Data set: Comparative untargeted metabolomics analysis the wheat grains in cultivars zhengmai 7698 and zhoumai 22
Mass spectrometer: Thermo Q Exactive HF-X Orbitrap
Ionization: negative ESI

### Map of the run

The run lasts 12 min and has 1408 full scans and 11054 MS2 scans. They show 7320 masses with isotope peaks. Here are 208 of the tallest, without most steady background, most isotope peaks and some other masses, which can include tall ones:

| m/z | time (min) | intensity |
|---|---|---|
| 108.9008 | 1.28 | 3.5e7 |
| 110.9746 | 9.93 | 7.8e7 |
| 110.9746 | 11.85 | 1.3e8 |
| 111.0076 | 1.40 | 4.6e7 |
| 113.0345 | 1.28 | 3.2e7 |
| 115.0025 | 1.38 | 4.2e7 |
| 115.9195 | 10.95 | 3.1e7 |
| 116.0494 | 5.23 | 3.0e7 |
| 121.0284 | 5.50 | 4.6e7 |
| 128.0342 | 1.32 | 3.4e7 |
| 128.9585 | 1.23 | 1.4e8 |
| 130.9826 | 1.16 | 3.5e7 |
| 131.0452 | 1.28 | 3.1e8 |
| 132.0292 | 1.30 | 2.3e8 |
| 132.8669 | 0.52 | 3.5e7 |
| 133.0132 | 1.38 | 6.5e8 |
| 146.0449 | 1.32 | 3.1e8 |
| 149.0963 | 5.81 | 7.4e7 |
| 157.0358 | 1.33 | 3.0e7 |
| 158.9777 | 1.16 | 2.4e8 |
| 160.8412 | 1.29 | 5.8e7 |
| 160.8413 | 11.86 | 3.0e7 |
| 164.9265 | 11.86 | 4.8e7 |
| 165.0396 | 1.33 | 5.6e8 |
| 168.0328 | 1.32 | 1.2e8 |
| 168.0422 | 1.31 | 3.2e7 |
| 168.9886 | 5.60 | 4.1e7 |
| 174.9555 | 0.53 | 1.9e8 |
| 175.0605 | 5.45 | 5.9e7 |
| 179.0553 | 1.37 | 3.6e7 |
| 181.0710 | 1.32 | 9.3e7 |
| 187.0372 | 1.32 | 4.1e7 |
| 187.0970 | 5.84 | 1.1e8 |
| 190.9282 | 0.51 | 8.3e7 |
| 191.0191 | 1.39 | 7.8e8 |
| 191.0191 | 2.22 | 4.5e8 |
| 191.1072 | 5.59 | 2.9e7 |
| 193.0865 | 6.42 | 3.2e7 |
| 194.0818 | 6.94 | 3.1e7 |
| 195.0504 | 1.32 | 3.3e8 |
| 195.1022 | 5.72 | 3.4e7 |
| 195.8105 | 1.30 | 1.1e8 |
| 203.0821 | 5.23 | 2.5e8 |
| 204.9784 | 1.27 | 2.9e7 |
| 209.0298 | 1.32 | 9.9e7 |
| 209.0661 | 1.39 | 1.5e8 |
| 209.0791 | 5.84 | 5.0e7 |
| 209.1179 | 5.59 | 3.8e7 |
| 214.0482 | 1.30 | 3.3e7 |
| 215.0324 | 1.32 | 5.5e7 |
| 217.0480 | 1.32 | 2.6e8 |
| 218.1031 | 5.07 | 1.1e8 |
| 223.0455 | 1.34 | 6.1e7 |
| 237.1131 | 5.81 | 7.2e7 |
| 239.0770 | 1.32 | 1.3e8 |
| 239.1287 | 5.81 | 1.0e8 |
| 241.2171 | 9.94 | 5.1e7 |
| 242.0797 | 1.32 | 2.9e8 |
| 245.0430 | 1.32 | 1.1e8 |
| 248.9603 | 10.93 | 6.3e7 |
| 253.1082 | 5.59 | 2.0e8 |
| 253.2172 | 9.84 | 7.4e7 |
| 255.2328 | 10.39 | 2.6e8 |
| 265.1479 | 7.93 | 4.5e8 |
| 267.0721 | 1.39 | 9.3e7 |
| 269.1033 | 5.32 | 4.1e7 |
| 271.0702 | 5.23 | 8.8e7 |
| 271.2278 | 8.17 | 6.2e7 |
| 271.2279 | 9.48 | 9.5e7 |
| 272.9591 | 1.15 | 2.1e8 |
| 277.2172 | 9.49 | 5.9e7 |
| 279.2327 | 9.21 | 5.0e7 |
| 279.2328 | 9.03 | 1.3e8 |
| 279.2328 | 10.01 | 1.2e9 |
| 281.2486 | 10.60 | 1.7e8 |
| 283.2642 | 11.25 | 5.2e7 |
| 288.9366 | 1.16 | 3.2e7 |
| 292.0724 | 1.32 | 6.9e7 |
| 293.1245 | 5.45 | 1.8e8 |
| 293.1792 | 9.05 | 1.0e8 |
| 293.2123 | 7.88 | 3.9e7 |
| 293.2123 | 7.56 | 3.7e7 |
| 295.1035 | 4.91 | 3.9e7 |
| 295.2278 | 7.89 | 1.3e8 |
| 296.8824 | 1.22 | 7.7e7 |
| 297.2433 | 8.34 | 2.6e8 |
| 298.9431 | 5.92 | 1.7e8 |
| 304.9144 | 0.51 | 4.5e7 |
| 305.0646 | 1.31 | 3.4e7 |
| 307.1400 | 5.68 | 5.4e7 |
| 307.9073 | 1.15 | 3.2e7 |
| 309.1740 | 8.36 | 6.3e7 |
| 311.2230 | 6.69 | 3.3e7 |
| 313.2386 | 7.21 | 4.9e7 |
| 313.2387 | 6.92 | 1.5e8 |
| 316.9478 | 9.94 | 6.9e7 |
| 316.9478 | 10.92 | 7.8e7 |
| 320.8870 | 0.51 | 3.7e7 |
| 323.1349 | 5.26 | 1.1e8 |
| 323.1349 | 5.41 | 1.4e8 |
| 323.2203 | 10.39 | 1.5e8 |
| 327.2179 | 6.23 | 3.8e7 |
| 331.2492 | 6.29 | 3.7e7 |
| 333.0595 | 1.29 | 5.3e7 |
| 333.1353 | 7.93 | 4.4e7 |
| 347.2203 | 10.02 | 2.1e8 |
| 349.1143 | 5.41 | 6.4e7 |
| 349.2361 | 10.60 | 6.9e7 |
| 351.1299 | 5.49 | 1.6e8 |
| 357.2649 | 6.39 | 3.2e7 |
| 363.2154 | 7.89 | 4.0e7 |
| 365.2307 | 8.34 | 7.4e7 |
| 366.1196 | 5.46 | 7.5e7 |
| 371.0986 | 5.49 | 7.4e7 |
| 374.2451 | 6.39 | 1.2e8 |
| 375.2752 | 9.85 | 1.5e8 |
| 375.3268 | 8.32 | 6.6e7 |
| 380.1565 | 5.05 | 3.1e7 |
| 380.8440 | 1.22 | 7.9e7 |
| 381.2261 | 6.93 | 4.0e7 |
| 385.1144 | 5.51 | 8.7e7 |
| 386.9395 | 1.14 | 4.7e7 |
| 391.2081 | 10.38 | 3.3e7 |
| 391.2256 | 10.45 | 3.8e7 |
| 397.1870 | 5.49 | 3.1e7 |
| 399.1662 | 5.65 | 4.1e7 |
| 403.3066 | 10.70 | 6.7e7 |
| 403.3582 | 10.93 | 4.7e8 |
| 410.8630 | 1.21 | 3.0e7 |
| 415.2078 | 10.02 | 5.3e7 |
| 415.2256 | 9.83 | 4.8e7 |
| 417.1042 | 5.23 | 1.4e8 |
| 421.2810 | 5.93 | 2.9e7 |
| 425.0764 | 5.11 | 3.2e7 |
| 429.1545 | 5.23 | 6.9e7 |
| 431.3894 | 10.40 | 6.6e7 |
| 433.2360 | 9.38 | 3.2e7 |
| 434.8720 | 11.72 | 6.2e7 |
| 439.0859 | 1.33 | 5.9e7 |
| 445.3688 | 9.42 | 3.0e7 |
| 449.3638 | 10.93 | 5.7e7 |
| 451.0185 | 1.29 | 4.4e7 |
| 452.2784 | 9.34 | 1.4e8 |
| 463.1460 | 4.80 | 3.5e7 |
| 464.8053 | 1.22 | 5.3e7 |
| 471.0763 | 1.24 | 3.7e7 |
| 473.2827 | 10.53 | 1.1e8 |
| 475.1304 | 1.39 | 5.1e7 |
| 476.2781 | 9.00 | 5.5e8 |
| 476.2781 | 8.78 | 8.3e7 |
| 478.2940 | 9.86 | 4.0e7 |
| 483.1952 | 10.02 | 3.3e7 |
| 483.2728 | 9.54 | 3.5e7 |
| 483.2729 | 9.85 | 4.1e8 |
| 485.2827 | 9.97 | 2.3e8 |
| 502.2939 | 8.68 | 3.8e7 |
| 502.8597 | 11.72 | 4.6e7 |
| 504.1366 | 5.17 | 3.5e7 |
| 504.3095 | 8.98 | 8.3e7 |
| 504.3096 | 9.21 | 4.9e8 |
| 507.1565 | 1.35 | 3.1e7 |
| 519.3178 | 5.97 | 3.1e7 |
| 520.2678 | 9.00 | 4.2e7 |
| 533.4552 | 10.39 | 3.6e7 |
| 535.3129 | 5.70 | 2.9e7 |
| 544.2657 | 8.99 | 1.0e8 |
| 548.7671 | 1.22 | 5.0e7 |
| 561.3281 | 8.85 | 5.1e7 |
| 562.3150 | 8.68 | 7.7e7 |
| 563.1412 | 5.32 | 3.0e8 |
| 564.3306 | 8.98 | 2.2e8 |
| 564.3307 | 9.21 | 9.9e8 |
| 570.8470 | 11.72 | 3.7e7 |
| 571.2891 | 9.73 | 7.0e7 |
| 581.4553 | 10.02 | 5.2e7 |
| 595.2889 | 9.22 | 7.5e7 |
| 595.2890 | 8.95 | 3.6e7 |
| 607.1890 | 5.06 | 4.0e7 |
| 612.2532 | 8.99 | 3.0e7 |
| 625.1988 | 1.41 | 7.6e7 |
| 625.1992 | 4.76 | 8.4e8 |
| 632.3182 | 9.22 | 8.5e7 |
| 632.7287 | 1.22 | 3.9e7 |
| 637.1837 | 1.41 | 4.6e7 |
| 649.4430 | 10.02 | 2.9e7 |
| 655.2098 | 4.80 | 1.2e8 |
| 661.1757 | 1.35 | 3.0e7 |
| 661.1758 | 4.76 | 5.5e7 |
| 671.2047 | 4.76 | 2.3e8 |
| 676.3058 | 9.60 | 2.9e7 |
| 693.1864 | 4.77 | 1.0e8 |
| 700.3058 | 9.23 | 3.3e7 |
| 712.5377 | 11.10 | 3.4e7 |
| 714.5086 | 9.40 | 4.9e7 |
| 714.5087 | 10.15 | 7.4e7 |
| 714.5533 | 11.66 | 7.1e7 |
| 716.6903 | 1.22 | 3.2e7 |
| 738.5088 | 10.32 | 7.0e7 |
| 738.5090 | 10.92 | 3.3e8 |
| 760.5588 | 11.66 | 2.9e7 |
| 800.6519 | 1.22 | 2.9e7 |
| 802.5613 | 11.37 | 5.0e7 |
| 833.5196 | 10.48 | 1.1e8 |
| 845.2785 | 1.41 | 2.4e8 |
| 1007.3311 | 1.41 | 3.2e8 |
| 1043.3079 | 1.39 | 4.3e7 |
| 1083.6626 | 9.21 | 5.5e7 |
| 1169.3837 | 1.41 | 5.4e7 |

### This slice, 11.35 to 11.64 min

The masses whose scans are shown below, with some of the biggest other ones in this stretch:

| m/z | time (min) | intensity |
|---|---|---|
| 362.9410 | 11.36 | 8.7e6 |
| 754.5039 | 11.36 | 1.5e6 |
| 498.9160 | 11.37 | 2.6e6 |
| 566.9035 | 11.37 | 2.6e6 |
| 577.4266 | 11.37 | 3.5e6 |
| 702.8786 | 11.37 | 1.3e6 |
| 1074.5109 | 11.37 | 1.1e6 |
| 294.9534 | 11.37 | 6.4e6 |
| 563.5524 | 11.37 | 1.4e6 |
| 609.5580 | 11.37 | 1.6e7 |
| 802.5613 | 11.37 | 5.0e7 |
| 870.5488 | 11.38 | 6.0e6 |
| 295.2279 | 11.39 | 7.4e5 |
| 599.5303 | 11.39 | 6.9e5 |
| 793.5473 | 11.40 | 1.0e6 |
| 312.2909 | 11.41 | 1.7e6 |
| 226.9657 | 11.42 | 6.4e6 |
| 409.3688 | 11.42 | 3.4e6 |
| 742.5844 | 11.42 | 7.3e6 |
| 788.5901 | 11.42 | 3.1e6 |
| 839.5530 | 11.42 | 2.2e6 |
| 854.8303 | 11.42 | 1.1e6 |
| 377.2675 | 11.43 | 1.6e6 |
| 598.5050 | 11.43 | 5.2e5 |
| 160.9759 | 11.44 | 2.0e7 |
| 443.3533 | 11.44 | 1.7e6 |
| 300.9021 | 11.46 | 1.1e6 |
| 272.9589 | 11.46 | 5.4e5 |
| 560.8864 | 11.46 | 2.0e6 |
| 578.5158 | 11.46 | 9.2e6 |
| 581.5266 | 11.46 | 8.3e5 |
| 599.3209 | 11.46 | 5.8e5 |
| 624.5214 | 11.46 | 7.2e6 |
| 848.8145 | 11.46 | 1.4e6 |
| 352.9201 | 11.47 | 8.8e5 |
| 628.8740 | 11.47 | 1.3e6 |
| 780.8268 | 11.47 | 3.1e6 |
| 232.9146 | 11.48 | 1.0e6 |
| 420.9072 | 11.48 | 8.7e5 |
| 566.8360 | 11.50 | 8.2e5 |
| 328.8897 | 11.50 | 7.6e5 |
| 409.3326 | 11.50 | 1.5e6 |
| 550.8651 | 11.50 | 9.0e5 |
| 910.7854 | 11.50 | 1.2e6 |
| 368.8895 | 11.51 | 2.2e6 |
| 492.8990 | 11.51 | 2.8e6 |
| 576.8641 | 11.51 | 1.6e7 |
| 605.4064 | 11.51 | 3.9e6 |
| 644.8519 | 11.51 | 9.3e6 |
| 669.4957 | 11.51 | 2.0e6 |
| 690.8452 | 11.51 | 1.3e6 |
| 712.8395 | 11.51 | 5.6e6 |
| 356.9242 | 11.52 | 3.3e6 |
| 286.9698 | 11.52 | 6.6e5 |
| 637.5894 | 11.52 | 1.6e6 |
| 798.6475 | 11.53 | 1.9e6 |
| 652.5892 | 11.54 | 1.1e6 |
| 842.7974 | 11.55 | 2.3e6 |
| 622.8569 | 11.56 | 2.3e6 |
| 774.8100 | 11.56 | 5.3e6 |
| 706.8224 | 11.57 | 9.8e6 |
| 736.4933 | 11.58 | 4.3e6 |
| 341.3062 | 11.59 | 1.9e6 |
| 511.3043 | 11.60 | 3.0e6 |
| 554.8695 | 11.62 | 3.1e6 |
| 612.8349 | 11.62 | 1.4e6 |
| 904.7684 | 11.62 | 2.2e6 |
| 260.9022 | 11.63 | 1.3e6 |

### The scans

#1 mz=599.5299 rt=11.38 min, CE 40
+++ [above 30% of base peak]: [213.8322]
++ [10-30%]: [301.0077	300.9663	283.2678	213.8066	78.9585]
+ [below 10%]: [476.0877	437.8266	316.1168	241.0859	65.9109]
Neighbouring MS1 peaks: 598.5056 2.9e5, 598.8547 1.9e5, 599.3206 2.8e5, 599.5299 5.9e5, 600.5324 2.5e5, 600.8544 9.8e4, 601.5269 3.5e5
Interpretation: Reads as inorganic or metal-containing ion. (p = 0.65)

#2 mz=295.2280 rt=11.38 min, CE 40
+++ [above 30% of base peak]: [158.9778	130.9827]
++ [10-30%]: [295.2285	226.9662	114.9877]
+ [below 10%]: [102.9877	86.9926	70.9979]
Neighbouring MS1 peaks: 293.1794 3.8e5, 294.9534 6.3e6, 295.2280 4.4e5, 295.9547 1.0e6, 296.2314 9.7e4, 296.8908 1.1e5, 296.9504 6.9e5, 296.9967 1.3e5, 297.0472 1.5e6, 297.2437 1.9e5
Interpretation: Best ion formula, uncertain: C18H31O3-. Some main peaks are unassigned, so the spectrum may be mixed. The spectrum may be mixed.

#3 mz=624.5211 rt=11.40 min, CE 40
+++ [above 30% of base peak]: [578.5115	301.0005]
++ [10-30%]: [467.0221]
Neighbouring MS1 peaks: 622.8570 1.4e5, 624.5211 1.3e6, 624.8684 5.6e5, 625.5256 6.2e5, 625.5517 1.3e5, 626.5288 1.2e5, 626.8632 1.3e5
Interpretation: Composition C37H70NO6-; not identified further.

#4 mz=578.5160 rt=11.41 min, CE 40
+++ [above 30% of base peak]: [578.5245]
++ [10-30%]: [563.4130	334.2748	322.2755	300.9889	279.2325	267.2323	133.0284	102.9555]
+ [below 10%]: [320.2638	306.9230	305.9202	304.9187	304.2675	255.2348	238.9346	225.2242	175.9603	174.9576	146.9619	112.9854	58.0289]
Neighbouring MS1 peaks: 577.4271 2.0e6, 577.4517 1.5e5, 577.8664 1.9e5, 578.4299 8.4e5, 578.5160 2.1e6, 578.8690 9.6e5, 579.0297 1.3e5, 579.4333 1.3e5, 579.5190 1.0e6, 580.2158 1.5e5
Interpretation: No annotation. The spectrum may be mixed.

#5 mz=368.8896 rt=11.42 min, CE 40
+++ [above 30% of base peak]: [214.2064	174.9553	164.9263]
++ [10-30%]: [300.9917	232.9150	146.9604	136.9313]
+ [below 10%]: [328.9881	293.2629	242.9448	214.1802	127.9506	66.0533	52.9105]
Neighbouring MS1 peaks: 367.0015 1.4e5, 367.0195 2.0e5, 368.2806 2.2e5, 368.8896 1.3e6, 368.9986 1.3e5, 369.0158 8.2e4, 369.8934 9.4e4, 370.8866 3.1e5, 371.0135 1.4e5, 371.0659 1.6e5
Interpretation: Reads as inorganic or metal-containing ion. (p = 0.80)

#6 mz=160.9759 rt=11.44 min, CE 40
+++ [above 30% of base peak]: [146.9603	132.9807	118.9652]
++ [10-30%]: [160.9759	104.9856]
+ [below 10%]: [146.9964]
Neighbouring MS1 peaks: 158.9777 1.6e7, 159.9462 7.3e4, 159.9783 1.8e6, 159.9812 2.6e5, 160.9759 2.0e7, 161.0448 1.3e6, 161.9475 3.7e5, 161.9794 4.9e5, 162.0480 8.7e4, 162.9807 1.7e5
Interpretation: Neutral losses: CO to 132.9807, C2H2O to 118.9652.

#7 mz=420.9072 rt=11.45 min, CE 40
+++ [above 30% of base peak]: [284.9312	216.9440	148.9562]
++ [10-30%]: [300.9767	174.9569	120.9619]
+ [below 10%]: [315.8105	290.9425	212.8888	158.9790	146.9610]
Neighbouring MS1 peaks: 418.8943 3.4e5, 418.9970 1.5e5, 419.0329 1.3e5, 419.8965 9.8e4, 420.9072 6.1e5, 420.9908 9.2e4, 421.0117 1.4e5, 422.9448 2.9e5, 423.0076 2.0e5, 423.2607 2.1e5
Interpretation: Reads as inorganic or metal-containing ion. (p = 0.80)

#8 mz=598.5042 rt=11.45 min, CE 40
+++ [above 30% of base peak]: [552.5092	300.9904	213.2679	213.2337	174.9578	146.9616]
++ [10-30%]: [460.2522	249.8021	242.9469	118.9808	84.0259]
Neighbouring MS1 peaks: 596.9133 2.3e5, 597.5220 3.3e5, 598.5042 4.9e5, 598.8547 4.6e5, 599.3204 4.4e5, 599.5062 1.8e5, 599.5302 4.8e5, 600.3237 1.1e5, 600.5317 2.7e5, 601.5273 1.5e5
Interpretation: Best ion formula, uncertain: C35H68NO6-. This ion alone may not settle the call. Some main peaks are unassigned, so the spectrum may be mixed.

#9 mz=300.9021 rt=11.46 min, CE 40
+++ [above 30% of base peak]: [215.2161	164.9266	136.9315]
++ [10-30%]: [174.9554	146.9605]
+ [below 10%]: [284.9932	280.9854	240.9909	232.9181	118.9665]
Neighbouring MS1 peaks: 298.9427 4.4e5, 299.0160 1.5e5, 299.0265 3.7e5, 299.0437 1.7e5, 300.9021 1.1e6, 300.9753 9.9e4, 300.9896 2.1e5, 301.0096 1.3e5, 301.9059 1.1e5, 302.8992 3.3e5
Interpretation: Reads as inorganic or metal-containing ion. (p = 0.80)

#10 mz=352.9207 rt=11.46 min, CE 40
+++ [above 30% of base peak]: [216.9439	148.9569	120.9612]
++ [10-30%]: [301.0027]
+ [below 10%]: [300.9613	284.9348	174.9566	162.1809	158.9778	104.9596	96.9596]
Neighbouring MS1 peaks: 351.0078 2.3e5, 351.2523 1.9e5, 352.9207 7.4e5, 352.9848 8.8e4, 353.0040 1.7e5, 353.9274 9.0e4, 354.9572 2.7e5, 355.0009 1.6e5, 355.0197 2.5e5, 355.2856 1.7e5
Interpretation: Reads as inorganic or metal-containing ion. (p = 0.80)

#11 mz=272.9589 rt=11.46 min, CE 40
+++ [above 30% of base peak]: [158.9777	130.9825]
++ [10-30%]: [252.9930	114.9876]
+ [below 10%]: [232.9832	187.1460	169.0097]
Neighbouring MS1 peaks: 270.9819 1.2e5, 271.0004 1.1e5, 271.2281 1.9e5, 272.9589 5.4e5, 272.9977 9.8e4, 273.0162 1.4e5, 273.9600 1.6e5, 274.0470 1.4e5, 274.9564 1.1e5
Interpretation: Reads as inorganic or metal-containing ion. (p = 0.80)

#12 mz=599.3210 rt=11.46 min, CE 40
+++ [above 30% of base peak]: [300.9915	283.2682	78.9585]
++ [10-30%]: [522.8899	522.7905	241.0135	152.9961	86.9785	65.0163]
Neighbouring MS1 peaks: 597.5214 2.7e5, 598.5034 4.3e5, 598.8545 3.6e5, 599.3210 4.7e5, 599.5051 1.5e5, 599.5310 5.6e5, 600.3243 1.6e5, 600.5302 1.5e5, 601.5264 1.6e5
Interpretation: Composition C27H52O12P-; not identified further. The spectrum may be mixed.

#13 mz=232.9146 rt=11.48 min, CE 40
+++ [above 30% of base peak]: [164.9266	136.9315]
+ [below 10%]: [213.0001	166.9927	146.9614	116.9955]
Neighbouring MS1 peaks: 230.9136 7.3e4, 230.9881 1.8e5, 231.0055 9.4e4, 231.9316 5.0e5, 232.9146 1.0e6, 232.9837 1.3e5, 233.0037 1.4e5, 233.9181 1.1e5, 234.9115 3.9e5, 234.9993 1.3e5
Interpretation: Reads as inorganic or metal-containing ion. (p = 0.80)

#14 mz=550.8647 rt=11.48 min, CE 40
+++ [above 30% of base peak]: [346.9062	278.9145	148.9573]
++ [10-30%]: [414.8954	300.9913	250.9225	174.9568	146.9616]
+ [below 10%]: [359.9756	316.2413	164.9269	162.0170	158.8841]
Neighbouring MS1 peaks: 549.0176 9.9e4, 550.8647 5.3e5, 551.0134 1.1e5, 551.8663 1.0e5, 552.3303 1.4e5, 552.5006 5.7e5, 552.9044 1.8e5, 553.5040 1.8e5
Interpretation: Reads as inorganic or metal-containing ion. (p = 0.80)

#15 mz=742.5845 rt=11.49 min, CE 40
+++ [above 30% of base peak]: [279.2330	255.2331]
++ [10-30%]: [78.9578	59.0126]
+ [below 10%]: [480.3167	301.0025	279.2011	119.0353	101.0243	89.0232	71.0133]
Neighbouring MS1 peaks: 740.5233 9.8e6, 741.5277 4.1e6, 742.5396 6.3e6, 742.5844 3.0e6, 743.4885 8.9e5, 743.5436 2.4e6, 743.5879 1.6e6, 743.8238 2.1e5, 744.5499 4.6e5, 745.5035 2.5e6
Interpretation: Best ion formula, uncertain: C42H80NO9-. The spectrum may be mixed.

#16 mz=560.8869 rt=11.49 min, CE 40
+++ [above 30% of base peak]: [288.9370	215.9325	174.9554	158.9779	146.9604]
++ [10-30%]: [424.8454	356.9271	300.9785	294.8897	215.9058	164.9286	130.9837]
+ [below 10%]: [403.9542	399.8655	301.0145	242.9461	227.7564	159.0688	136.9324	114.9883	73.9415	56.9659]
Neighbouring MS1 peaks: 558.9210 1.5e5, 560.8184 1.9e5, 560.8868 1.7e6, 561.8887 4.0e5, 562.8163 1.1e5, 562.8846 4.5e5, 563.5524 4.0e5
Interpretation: Reads as inorganic or metal-containing ion. (p = 0.80)

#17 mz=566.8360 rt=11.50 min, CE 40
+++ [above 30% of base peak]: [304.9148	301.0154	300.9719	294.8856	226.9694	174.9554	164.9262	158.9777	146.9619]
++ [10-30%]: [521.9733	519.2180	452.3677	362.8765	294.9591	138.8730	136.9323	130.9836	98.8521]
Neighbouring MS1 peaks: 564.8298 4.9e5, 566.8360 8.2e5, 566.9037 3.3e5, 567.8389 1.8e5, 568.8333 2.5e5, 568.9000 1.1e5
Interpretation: Reads as inorganic or metal-containing ion. (p = 0.80)

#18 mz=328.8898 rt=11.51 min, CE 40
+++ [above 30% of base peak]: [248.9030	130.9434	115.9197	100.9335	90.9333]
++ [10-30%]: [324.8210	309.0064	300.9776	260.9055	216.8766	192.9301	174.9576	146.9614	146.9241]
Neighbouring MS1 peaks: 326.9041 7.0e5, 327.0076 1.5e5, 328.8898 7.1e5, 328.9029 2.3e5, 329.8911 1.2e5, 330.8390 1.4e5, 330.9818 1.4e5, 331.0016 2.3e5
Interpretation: Reads as inorganic or metal-containing ion. (p = 0.80)

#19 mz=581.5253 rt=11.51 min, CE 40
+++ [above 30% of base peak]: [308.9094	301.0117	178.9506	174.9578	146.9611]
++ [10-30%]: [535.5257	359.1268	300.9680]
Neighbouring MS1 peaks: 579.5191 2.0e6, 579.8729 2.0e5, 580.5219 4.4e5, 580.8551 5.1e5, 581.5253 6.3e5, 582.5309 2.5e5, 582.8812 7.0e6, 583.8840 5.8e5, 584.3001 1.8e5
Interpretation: Reads as inorganic or metal-containing ion. (p = 0.65)

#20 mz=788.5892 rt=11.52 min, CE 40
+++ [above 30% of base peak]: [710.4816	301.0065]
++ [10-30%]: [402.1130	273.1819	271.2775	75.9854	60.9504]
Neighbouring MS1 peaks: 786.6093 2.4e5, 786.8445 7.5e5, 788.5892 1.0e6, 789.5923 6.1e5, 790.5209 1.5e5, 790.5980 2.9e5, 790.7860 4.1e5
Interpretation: Best ion formula, uncertain: C43H82NO11-. This ion alone may not settle the call.

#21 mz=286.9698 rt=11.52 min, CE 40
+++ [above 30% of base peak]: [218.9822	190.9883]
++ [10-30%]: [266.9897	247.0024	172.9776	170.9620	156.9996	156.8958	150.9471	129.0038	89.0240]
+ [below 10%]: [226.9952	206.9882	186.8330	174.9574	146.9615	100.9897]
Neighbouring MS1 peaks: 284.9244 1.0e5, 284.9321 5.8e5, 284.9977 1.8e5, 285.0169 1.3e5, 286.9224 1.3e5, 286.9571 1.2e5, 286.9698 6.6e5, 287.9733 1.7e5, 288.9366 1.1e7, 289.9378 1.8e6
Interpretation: Reads as inorganic or metal-containing ion. (p = 0.80)

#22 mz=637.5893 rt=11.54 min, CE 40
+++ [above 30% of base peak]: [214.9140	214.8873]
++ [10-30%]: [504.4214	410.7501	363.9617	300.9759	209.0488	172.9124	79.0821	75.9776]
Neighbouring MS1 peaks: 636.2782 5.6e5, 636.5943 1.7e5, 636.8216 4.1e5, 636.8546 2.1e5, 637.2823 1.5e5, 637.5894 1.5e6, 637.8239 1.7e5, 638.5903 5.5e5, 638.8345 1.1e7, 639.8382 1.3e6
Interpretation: Reads as inorganic or metal-containing ion. (p = 0.65)

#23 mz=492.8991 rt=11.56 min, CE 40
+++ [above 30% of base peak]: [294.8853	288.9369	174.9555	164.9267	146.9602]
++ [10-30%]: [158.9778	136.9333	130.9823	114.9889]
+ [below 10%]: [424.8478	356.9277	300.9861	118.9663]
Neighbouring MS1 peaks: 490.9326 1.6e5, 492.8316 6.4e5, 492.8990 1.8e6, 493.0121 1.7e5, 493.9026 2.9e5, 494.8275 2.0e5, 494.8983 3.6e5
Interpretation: Reads as inorganic or metal-containing ion. (p = 0.80)

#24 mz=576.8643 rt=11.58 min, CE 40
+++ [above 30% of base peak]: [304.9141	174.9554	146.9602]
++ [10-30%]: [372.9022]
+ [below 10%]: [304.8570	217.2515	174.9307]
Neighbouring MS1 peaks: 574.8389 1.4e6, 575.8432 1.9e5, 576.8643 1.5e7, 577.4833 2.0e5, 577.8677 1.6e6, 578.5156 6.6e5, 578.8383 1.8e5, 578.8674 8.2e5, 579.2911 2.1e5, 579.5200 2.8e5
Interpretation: Reads as inorganic or metal-containing ion. (p = 0.80)

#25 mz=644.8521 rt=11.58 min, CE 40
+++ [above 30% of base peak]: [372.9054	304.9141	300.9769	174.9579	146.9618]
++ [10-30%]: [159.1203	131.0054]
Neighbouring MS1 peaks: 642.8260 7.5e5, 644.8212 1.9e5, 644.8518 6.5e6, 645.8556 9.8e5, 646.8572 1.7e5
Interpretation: Reads as inorganic or metal-containing ion. (p = 0.80)

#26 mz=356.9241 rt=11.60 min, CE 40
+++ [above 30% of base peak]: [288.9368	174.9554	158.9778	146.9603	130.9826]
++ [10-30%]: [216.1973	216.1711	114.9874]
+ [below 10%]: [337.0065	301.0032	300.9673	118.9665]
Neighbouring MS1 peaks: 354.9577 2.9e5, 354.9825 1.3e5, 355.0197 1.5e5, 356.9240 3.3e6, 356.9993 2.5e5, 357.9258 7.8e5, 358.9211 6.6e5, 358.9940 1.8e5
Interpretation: Reads as inorganic or metal-containing ion. (p = 0.80)

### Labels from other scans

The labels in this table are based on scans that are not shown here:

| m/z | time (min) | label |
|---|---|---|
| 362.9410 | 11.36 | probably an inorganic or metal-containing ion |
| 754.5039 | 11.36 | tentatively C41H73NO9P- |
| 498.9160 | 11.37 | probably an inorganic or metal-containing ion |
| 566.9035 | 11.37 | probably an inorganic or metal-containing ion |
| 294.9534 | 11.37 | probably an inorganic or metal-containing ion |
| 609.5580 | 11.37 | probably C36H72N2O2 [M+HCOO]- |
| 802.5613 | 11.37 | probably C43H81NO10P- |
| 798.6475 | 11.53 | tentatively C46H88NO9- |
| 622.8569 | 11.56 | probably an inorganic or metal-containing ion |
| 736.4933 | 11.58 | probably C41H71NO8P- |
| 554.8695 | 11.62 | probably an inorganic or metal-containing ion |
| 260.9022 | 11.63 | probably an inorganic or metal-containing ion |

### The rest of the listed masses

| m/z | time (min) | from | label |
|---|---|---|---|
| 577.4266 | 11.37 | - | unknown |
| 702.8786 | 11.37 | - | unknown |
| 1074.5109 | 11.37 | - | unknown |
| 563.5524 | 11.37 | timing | probably [M-H]- of the molecule that gives 609.5580 (C36H72N2O2) |
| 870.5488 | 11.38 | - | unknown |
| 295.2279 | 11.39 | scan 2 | tentatively C18H31O3- (the spectrum may be mixed) |
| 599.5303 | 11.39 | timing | probably [M+Cl]- of the molecule that gives 609.5580 (C36H72N2O2) |
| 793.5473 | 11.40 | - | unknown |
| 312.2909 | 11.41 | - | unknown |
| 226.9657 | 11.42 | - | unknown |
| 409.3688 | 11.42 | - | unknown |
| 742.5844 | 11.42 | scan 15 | tentatively C42H80NO9- (the spectrum may be mixed) |
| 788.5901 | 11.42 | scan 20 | tentatively C43H82NO11- |
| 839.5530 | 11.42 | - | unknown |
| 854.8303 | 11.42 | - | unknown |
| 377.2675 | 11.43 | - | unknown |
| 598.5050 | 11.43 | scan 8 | tentatively C35H68NO6- (the spectrum may be mixed) |
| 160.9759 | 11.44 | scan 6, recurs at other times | unknown (perhaps background, or a peak's tail) |
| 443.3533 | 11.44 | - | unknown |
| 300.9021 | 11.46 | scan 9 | probably an inorganic or metal-containing ion |
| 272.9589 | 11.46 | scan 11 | probably an inorganic or metal-containing ion |
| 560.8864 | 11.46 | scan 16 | probably an inorganic or metal-containing ion |
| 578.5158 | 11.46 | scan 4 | unknown |
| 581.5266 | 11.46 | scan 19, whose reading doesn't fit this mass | unknown |
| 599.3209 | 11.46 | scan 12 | probably C27H52O12P- (the spectrum may be mixed) |
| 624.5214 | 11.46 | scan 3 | probably C37H70NO6- |
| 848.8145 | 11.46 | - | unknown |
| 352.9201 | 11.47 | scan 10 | probably an inorganic or metal-containing ion |
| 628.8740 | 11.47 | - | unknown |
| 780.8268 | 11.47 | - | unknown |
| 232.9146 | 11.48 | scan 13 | probably an inorganic or metal-containing ion |
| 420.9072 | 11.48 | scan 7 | probably an inorganic or metal-containing ion |
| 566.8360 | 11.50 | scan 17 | probably an inorganic or metal-containing ion |
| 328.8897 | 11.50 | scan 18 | probably an inorganic or metal-containing ion |
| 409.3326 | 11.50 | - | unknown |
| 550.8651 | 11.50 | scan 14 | probably an inorganic or metal-containing ion |
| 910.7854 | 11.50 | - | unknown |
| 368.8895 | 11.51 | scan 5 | probably an inorganic or metal-containing ion |
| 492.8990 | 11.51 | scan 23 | probably an inorganic or metal-containing ion |
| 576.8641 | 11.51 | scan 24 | probably an inorganic or metal-containing ion |
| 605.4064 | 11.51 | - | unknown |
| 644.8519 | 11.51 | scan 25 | probably an inorganic or metal-containing ion |
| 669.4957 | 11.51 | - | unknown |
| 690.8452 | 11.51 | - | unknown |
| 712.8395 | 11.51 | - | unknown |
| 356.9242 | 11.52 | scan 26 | probably an inorganic or metal-containing ion |
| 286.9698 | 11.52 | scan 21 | probably an inorganic or metal-containing ion |
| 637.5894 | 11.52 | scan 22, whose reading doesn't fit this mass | unknown |
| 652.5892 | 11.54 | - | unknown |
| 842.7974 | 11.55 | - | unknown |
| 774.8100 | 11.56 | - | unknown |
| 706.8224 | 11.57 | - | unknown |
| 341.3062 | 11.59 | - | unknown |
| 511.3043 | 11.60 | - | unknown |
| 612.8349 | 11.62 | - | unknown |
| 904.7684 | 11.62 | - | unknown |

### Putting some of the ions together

- At 11.37 min, 3 masses probably come from one molecule, C36H72N2O2: 609.5580 [M+HCOO]-, 563.5524 [M-H]- and 599.5303 [M+Cl]-.